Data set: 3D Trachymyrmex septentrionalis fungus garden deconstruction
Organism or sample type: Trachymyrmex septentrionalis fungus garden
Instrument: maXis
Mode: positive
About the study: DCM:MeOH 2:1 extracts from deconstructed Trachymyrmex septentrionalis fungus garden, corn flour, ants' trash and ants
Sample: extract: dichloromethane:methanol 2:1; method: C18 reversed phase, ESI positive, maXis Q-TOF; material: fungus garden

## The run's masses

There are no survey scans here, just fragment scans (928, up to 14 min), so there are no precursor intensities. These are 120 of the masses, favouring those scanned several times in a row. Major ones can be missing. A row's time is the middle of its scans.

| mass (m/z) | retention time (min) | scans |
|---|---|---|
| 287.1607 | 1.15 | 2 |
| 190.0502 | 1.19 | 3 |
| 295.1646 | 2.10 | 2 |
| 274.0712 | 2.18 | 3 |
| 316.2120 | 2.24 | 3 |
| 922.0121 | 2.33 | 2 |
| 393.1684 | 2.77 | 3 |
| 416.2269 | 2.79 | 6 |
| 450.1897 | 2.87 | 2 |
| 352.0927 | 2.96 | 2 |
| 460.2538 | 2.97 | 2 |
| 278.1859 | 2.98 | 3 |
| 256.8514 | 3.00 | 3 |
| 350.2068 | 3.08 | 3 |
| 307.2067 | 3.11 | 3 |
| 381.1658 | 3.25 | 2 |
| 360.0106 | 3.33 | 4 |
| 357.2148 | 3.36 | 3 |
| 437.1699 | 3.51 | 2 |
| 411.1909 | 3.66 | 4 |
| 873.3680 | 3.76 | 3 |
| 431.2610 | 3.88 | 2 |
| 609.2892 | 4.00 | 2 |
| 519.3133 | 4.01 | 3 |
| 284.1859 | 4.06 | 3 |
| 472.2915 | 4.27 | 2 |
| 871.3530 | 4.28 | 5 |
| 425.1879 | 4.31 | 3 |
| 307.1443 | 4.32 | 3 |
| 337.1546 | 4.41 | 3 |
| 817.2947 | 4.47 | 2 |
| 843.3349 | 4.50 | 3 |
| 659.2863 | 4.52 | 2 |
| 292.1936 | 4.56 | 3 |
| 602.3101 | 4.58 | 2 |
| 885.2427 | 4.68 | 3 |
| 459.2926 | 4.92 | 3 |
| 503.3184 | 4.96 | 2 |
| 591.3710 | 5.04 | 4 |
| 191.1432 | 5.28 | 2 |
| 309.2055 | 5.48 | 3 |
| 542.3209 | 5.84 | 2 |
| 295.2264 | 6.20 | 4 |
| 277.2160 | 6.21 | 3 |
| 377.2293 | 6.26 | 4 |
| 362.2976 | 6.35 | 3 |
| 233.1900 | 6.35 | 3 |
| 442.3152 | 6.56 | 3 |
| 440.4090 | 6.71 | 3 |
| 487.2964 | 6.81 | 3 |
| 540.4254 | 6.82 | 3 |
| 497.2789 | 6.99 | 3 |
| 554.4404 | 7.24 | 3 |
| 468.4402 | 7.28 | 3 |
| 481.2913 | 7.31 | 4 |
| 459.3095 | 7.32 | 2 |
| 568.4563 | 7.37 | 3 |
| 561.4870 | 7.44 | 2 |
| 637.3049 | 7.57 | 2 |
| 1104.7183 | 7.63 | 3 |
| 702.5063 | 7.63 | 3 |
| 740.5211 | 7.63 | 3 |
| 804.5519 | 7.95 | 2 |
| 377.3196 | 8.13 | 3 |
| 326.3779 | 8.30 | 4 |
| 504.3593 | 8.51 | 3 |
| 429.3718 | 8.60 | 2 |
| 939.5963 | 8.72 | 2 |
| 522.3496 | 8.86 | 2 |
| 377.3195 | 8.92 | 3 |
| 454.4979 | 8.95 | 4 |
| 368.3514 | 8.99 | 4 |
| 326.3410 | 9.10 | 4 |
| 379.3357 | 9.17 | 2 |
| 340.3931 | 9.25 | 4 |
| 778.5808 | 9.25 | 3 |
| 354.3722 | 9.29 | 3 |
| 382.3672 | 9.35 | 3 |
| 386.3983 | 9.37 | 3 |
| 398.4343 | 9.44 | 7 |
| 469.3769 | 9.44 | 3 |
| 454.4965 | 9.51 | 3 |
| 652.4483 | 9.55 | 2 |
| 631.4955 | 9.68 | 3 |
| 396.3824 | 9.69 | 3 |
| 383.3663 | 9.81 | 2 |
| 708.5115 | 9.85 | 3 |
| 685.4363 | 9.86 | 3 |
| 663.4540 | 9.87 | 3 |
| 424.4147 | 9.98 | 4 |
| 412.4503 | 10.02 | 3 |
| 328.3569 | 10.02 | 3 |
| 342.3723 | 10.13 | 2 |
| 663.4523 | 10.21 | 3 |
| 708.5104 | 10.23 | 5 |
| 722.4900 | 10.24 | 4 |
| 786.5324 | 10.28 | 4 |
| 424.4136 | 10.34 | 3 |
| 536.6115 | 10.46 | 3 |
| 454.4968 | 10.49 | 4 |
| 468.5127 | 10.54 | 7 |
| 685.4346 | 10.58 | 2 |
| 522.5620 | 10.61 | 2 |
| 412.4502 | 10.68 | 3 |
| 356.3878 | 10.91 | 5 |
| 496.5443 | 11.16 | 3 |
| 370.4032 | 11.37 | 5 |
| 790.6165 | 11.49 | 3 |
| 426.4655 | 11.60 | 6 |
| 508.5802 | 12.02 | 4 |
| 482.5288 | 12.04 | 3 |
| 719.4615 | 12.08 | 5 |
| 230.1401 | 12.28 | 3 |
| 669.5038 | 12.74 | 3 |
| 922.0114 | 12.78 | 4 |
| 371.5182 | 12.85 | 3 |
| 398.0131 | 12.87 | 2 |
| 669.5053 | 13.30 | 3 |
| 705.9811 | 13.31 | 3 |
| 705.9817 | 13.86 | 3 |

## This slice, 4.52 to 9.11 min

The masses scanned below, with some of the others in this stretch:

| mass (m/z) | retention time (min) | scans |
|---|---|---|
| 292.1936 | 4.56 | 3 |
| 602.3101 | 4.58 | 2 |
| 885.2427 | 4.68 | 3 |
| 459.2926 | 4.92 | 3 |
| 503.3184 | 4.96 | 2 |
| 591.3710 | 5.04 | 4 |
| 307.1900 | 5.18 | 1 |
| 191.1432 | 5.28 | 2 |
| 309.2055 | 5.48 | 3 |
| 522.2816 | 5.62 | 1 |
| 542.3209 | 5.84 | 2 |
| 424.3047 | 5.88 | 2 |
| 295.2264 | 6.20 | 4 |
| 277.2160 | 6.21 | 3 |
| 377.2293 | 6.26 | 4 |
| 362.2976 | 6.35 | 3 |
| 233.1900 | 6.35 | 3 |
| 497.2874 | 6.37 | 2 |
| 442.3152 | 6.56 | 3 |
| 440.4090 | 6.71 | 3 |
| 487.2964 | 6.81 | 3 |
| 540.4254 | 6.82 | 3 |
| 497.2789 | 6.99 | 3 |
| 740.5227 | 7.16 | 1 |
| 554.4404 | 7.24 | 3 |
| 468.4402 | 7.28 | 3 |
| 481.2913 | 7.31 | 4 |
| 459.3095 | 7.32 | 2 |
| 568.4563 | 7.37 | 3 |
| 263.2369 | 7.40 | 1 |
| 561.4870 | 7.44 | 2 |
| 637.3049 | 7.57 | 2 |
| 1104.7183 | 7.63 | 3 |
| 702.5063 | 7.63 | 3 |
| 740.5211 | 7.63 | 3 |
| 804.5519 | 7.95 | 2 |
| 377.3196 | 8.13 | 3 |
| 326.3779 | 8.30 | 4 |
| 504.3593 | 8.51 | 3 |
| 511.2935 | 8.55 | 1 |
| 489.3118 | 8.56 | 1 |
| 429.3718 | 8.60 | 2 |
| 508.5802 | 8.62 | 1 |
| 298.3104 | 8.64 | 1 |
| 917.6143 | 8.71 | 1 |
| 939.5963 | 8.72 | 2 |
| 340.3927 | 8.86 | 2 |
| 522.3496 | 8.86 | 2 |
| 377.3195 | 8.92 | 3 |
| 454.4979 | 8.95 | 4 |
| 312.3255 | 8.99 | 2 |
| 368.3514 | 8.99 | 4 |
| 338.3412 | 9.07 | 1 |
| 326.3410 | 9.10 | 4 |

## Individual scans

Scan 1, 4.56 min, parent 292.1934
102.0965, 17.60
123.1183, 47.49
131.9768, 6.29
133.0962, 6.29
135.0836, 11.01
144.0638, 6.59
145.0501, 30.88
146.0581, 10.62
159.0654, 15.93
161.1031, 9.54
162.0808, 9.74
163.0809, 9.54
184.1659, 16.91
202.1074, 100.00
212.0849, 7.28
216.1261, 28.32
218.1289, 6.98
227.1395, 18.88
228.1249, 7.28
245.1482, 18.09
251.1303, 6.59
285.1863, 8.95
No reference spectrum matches. No formula scored well. Fragments with one fitting formula: 123.1183 C9H15+.

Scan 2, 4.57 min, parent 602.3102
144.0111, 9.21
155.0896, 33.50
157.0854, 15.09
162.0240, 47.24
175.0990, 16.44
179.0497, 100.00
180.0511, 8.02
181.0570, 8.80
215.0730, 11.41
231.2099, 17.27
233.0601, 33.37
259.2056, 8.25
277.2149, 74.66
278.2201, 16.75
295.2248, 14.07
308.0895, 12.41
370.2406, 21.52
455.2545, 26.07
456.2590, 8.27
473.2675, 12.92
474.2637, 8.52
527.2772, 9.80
Ion C28H48N3O9S+, likely [M+H]+ of C28H47N3O9S; structure open. Class: Carboxylic acids and derivatives.
Fragment ions:
  m/z 144.0111 C5H6NO2S+
  m/z 155.0896 C9H15S+
  m/z 175.0990 C11H13NO+•
  m/z 259.2056 C18H27O+
  m/z 277.2149 C13H29N2O4+
  m/z 295.2248 C13H31N2O5+
  m/z 308.0895 C13H14N3O6+
  m/z 455.2545 C26H35N2O5+
  m/z 527.2772 C26H43N2O7S+ loss of C2H5NO2

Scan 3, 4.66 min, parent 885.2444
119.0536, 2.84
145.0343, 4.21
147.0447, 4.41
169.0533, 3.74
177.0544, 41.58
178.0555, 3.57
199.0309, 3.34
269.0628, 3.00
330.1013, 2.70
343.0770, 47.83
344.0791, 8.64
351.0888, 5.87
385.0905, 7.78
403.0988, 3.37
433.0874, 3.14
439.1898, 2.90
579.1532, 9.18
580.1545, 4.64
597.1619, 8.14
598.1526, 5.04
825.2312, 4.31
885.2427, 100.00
COc1cc(C=CC(=O)OCC2OC(COC(C)=O)(OC3OC(COC(C)=O)C(OC(C)=O)C(O)C3OC(C)=O)C(OC(=O)C=Cc3ccc(O)c(OC)c3)C2O)ccc1O or a close isomer (C40H46O21, [M+Na]+). Class: Carboxylic acids and derivatives. A better scan would help confirm this.
Fragment ions:
  m/z 147.0447 C9H7O2+
  m/z 177.0544 C10H9O3+
  m/z 269.0628 C10H14NaO7+
  m/z 825.2312 C40H41O19+
  m/z 885.2427 precursor
Structure candidates for C40H46O21 [M+Na]+, most likely first:
  COc1cc(C=CC(=O)OCC2OC(COC(C)=O)(OC3OC(COC(C)=O)C(OC(C)=O)C(O)C3OC(C)=O)C(OC(=O)C=Cc3ccc(O)c(OC)c3)C2O)ccc1O, p=0.16
  COc1cc(C=CC(=O)OCC2OC(COC(C)=O)(OC3OC(COC(C)=O)C(O)C(OC(C)=O)C3OC(C)=O)C(OC(=O)C=Cc3ccc(O)c(OC)c3)C2O)ccc1O, p=0.09
  COc1cc(C=CC(=O)OCC2OC(COC(C)=O)(OC3OC(COC(C)=O)C(OC(C)=O)C(OC(C)=O)C3O)C(OC(=O)C=Cc3ccc(O)c(OC)c3)C2O)ccc1O, p=0.05
  COc1cc(C=CC(=O)OCC2OC(CO)(OC3OC(COC(C)=O)C(OC(C)=O)C(O)C3OC(C)=O)C(OC(=O)C=Cc3ccc(OC(C)=O)c(OC)c3)C2O)ccc1O (in silico), p=0.04
  none of these, p=0.66

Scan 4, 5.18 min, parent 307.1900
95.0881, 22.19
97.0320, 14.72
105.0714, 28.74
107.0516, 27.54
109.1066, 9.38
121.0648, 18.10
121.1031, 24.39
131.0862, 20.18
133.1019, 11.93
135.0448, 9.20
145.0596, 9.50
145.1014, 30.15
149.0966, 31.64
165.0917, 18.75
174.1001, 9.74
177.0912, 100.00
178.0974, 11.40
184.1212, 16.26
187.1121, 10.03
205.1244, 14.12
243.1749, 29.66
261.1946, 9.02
Ion formula C18H27O4+; adduct and structure open.
Fragment ions:
  m/z 121.0648 C8H9O+
  m/z 131.0862 C10H11+
  m/z 133.1019 C10H13+
  m/z 135.0448 C8H7O2+
  m/z 145.1014 C11H13+
  m/z 149.0966 C10H13O+
  m/z 165.0917 C10H13O2+
  m/z 177.0912 C11H13O2+
  m/z 187.1121 C13H15O+
  m/z 205.1244 C13H17O2+
  m/z 243.1749 C17H23O+ loss of CH2O2 + H2O

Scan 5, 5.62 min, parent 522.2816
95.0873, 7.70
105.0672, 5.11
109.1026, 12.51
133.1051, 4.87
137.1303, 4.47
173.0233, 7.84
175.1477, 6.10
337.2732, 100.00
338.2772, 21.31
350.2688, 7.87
Ion formula C24H45NO9P+; adduct and structure open. Class: Glycerophospholipids.
Fragment ions:
  m/z 109.1026 C8H13+
  m/z 175.1477 C13H19+
  m/z 337.2732 C21H37O3+
  m/z 350.2688 C21H36NO3+

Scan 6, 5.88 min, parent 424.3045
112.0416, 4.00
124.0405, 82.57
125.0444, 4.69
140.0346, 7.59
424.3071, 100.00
Ion formula C24H42NO5+; adduct and structure open.
Fragment ions:
  m/z 124.0405 C6H6NO2+
  m/z 140.0346 C6H6NO3+
  m/z 424.3071 precursor

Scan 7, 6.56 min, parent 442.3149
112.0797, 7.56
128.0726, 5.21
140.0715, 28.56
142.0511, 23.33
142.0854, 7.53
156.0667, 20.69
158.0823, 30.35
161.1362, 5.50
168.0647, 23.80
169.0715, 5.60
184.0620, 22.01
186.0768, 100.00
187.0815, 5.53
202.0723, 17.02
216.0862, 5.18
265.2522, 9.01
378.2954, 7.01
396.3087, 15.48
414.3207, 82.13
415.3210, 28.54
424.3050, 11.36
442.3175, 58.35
Ion formula C24H44NO6+; adduct and structure open.
Fragment ions:
  m/z 140.0715 C7H10NO2+
  m/z 142.0511 C6H8NO3+
  m/z 156.0667 C7H10NO3+
  m/z 158.0823 C7H12NO3+
  m/z 169.0715 C5H13O6+
  m/z 184.0620 C8H10NO4+
  m/z 186.0768 C8H12NO4+
  m/z 202.0723 C8H12NO5+
  m/z 216.0862 C9H14NO5+
  m/z 265.2522 C18H33O+
  m/z 414.3207 C23H44NO5+ loss of CO
  m/z 424.3050 C24H42NO5+ loss of H2O
  m/z 442.3175 precursor

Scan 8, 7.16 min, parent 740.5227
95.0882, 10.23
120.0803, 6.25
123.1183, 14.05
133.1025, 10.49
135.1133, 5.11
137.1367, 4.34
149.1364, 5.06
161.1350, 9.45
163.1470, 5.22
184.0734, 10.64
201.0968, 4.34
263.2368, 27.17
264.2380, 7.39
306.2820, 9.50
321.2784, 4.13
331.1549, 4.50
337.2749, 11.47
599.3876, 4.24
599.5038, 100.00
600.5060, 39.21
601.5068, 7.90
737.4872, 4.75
Ion formula C41H75NO8P+; adduct and structure open. Class: Glycerophospholipids.
Fragment ions:
  m/z 120.0803 C8H10N+
  m/z 123.1183 C9H15+
  m/z 133.1025 C10H13+
  m/z 184.0734 C5H15NO4P+
  m/z 263.2368 C18H31O+
  m/z 306.2820 C20H36NO+
  m/z 321.2784 C21H37O2+
  m/z 337.2749 C21H37O3+
  m/z 599.5038 C39H67O4+

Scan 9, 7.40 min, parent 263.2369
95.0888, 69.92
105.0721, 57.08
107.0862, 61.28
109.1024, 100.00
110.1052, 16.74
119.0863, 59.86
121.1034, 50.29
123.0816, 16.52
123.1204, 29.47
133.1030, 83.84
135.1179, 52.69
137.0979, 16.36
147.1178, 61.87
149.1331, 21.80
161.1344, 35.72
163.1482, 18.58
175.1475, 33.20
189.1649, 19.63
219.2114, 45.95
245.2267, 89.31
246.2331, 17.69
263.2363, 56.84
Ion formula C18H31O+; adduct and structure open. Class: Fatty Acyls.
Fragment ions:
  m/z 107.0862 C8H11+
  m/z 109.1024 C8H13+
  m/z 119.0863 C9H11+
  m/z 123.0816 C8H11O+
  m/z 135.1179 C10H15+
  m/z 147.1178 C11H15+
  m/z 149.1331 C11H17+
  m/z 163.1482 C12H19+
  m/z 189.1649 C14H21+ loss of C4H10O
  m/z 219.2114 C16H27+ loss of C2H4O
  m/z 245.2267 C18H29+ loss of H2O
  m/z 263.2363 precursor

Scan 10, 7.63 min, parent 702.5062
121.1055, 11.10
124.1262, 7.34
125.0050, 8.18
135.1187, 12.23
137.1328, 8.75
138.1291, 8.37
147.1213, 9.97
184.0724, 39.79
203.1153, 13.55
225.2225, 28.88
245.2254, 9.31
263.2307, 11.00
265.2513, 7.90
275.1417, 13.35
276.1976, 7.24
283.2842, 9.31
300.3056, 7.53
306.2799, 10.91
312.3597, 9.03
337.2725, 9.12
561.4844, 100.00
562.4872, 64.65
Ion formula C38H73NO8P+; adduct and structure open. Class: Glycerophospholipids.
Fragment ions:
  m/z 137.1328 C10H17+
  m/z 138.1291 C9H16N+
  m/z 225.2225 C15H29O+
  m/z 275.1417 C13H24O4P+
  m/z 276.1976 C17H26NO2+
  m/z 306.2799 C20H36NO+
  m/z 562.4872 C35H64NO4+

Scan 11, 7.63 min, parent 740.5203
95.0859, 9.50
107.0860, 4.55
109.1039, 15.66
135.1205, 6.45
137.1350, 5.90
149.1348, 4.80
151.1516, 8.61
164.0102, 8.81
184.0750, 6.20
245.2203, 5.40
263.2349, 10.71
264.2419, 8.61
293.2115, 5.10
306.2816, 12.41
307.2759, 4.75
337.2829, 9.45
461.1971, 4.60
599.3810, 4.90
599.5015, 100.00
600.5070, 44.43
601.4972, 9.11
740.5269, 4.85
Ion formula C41H75NO8P+; adduct and structure open. Class: Glycerophospholipids.
Fragment ions:
  m/z 95.0859 C7H11+
  m/z 107.0860 C8H11+
  m/z 164.0102 C4H7NO4P+
  m/z 184.0750 C5H15NO4P+
  m/z 293.2115 C18H29O3+
  m/z 306.2816 C20H36NO+
  m/z 599.5015 C39H67O4+
  m/z 601.4972 C35H70O5P+
  m/z 740.5269 precursor

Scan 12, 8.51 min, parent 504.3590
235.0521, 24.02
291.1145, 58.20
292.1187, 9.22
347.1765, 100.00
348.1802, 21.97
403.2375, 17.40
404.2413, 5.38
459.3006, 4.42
Tentatively bis(2,4-ditert-butylphenyl) ethyl phosphite, CCOP(Oc1ccc(C(C)(C)C)cc1C(C)(C)C)Oc1ccc(C(C)(C)C)cc1C(C)(C)C (C30H47O3P, [M+NH4]+). A better scan would help confirm this.
Fragment ions:
  m/z 235.0521 C12H12O3P+
  m/z 291.1145 C16H20O3P+
  m/z 347.1765 C20H28O3P+
Structure candidates for C30H47O3P [M+NH4]+, most likely first:
  bis(2,4-ditert-butylphenyl) ethyl phosphite, CCOP(Oc1ccc(C(C)(C)C)cc1C(C)(C)C)Oc1ccc(C(C)(C)C)cc1C(C)(C)C, p=0.58
  none of these, p=0.42

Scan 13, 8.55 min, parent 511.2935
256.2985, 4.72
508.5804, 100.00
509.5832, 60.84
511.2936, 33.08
Tentative composition C29H45NaO4P+. This ion alone may not settle the call. Much of the strong signal is not assigned to this ion.

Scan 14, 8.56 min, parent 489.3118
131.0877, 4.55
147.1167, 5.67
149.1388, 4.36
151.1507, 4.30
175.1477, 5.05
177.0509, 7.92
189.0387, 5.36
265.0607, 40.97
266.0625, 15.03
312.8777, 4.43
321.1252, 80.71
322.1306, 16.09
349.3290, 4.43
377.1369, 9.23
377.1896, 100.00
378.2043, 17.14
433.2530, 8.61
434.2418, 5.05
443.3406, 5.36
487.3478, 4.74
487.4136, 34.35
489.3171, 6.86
Tentative composition C29H46O4P+.
Fragment ions:
  m/z 147.1167 C11H15+
  m/z 175.1477 C13H19+
  m/z 321.1252 C17H22O4P+
  m/z 377.1896 C21H30O4P+
  m/z 433.2530 C25H38O4P+ loss of C4H8
  m/z 489.3171 precursor

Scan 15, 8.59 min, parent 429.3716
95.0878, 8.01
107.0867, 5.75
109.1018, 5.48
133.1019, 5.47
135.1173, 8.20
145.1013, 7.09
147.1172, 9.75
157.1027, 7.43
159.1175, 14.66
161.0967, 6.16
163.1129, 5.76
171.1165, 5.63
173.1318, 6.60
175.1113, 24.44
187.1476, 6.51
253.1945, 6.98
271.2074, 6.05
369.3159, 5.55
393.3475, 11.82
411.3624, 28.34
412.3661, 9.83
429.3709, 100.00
Tentatively CCC(CCC(C)C1CCC2C3C(=O)C=C4CC(O)CCC4(C)C3CCC12C)C(C)C or a related isomer (C29H48O2, [M+H]+). Class: Steroids and steroid derivatives.
Fragment ions:
  m/z 107.0867 C8H11+
  m/z 109.1018 C8H13+
  m/z 133.1019 C10H13+
  m/z 135.1173 C10H15+
  m/z 145.1013 C11H13+
  m/z 147.1172 C11H15+
  m/z 157.1027 C12H13+
  m/z 159.1175 C12H15+
  m/z 161.0967 C11H13O+
  m/z 163.1129 C11H15O+
  m/z 171.1165 C13H15+
  m/z 175.1113 C12H15O+
  m/z 187.1476 C14H19+
  m/z 271.2074 C19H27O+
  m/z 369.3159 C26H41O+ loss of C3H8O
  m/z 411.3624 C29H47O+ loss of H2O
  m/z 429.3709 precursor
Structure candidates for C29H48O2 [M+H]+, most likely first:
  CCC(CCC(C)C1CCC2C3C(=O)C=C4CC(O)CCC4(C)C3CCC12C)C(C)C, p=0.24
  6alpha-hydroxystigmast-4-en-3-one, CCC(CCC(C)C1CCC2C3CC(O)C4=CC(=O)CCC4(C)C3CCC12C)C(C)C, p=0.10
  CCC(CCC(C)C1CCC2C3C(C=O)=C4CC(O)CCC4(C)C3CCC12C)C(C)C, p=0.05
  none of these, p=0.61

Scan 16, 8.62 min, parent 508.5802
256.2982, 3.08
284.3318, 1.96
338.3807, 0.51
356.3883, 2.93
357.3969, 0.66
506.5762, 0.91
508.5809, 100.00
Tentative composition C35H74N+.

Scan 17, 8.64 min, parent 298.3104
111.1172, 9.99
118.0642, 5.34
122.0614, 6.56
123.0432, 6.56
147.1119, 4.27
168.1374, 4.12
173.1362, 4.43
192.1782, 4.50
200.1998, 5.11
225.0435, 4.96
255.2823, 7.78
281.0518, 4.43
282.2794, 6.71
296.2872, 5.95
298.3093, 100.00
Ion formula C19H40NO+; adduct and structure open.

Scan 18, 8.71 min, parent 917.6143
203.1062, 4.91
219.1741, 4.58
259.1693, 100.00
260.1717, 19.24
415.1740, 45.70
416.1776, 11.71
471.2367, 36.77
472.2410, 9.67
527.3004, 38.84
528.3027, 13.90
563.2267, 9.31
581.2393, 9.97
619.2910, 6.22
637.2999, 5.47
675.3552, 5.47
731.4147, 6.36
[M+H]+ of C56H84O10, probably CC(C)(C)c1cc(CCC(=O)OCC(CO)(COC(=O)CCc2cc(C(C)(C)C)c(O)c(C(C)(C)C)c2)COC(=O)CCc2cc(C(C)(C)C)c(O)c(C(C)(C)C)c2)cc(C(C)(C)C)c1O.
Fragment ions:
  m/z 203.1062 C13H15O2+
  m/z 219.1741 C15H23O+
  m/z 259.1693 C17H23O2+
  m/z 415.1740 C23H27O7+
  m/z 527.3004 C31H43O7+
  m/z 563.2267 C32H35O9+
  m/z 581.2393 C32H37O10+
  m/z 619.2910 C36H43O9+
  m/z 637.2999 C36H45O10+
  m/z 675.3552 C40H51O9+
  m/z 731.4147 C44H59O9+
Structure candidates for C56H84O10 [M+H]+, most likely first:
  CC(C)(C)c1cc(CCC(=O)OCC(CO)(COC(=O)CCc2cc(C(C)(C)C)c(O)c(C(C)(C)C)c2)COC(=O)CCc2cc(C(C)(C)C)c(O)c(C(C)(C)C)c2)cc(C(C)(C)C)c1O, p=0.73
  none of these, p=0.27

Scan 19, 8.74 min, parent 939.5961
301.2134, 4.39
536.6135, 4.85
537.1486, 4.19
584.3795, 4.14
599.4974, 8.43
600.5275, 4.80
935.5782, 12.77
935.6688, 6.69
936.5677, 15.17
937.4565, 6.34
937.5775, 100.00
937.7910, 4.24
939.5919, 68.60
Comes out with scan 18, and together they fit one molecule, C56H84O10, as [M+H]+ there and [M+Na]+ here. The ion is then C56H84NaO10+.

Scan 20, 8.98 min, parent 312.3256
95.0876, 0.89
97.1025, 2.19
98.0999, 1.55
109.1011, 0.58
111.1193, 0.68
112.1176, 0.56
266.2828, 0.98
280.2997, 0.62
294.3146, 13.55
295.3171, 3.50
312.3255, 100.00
Ion C20H42NO+, likely [M+H]+ of C20H41NO; structure open.
Fragment ions:
  m/z 97.1025 C7H13+
  m/z 109.1011 C8H13+
  m/z 280.2997 C19H38N+ loss of CH4O
  m/z 294.3146 C20H40N+ loss of H2O
  m/z 312.3255 precursor

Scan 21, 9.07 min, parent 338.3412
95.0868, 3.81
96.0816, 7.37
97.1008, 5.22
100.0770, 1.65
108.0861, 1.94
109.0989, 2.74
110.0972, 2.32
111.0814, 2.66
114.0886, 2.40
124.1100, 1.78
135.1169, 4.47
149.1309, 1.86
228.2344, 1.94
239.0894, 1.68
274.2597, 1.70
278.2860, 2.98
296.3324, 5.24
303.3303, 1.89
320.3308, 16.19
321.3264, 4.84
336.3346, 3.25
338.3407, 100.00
Ion formula C22H44NO+; adduct and structure open.
Fragment ions:
  m/z 95.0868 C7H11+
  m/z 96.0816 C6H10N+
  m/z 97.1008 C7H13+
  m/z 100.0770 C5H10NO+
  m/z 110.0972 C7H12N+
  m/z 111.0814 C7H11O+
  m/z 135.1169 C10H15+
  m/z 228.2344 C14H30NO+
  m/z 278.2860 C19H36N+ loss of C3H8O
  m/z 296.3324 C20H42N+ loss of C2H2O
  m/z 320.3308 C22H42N+ loss of H2O

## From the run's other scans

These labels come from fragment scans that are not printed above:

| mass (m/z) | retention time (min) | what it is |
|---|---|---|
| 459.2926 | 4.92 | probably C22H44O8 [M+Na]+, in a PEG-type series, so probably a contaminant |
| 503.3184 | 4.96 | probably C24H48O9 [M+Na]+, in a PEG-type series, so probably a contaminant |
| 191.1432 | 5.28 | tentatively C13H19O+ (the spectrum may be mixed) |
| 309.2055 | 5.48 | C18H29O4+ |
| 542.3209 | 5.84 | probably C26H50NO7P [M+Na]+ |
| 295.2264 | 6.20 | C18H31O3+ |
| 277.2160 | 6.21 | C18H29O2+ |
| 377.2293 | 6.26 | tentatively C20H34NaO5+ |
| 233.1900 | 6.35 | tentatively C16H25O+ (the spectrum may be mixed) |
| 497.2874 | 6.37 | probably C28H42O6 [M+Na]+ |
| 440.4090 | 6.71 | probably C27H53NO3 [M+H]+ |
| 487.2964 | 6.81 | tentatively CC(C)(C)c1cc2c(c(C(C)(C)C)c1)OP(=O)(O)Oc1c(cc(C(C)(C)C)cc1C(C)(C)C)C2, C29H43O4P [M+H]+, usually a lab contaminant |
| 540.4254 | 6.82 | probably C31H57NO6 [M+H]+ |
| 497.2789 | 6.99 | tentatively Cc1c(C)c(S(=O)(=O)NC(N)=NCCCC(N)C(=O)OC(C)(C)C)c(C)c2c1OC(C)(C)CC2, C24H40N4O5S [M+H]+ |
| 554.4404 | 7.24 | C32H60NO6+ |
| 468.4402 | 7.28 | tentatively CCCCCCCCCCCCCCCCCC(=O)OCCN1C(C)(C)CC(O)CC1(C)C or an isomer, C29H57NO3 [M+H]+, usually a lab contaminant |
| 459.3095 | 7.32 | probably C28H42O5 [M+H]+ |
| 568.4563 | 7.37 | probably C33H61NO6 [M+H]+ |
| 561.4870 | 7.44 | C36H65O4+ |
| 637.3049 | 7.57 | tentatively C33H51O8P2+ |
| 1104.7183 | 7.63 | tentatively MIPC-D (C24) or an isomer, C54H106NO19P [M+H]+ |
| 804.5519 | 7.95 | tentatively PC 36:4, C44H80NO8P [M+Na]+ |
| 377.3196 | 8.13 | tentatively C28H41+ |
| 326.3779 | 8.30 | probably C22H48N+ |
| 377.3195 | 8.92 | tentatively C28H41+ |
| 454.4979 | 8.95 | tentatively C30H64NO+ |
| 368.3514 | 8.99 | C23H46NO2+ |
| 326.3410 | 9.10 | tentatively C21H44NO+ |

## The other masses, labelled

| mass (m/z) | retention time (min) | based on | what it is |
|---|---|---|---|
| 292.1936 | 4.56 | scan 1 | unlabelled |
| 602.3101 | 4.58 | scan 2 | probably C28H47N3O9S [M+H]+ |
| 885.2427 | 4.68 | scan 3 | likely COc1cc(C=CC(=O)OCC2OC(COC(C)=O)(OC3OC(COC(C)=O)C(OC(C)=O)C(O)C3OC(C)=O)C(OC(=O)C=Cc3ccc(O)c(OC)c3)C2O)ccc1O or an isomer, C40H46O21 [M+Na]+ |
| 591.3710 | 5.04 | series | likely a PEG-type polymer or detergent, one of a series 44.026 Da apart in neutral mass |
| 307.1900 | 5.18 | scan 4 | C18H27O4+ |
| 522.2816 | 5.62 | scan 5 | C24H45NO9P+ |
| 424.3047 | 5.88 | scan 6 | C24H42NO5+ |
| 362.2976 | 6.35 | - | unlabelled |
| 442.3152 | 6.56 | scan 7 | C24H44NO6+ |
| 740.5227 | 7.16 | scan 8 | C41H75NO8P+ |
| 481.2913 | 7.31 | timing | probably [M+Na]+ of the molecule that gives 459.3095 (C28H42O5) |
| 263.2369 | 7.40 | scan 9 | C18H31O+ |
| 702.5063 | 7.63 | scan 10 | C38H73NO8P+ |
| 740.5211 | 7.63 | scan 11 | C41H75NO8P+ |
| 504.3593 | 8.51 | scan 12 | tentatively bis(2,4-ditert-butylphenyl) ethyl phosphite, C30H47O3P [M+NH4]+, usually a lab contaminant |
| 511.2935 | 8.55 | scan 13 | tentatively C29H45NaO4P+ (the spectrum may be mixed) |
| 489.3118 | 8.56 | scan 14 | tentatively C29H46O4P+ |
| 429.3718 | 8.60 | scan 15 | tentatively CCC(CCC(C)C1CCC2C3C(=O)C=C4CC(O)CCC4(C)C3CCC12C)C(C)C or an isomer, C29H48O2 [M+H]+ |
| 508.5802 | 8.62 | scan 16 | tentatively C35H74N+ |
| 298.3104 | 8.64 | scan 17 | probably C19H40NO+ |
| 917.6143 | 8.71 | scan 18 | likely CC(C)(C)c1cc(CCC(=O)OCC(CO)(COC(=O)CCc2cc(C(C)(C)C)c(O)c(C(C)(C)C)c2)COC(=O)CCc2cc(C(C)(C)C)c(O)c(C(C)(C)C)c2)cc(C(C)(C)C)c1O, C56H84O10 [M+H]+, usually a lab contaminant |
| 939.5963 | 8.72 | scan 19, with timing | probably [M+Na]+ of the molecule that gives 917.6143 (C56H84O10), usually a lab contaminant |
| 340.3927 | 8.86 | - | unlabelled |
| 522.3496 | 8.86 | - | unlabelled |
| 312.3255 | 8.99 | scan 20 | probably C20H41NO [M+H]+ |
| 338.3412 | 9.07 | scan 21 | C22H44NO+ |

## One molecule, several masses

- At 7.32 min, 2 masses probably come from one molecule, C28H42O5: 459.3095 [M+H]+ and 481.2913 [M+Na]+.
- At 8.71 min, 2 masses probably come from one molecule, likely CC(C)(C)c1cc(CCC(=O)OCC(CO)(COC(=O)CCc2cc(C(C)(C)C)c(O)c(C(C)(C)C)c2)COC(=O)CCc2cc(C(C)(C)C)c(O)c(C(C)(C)C)c2)cc(C(C)(C)C)c1O (C56H84O10), usually a lab contaminant: 917.6143 [M+H]+ and 939.5963 [M+Na]+.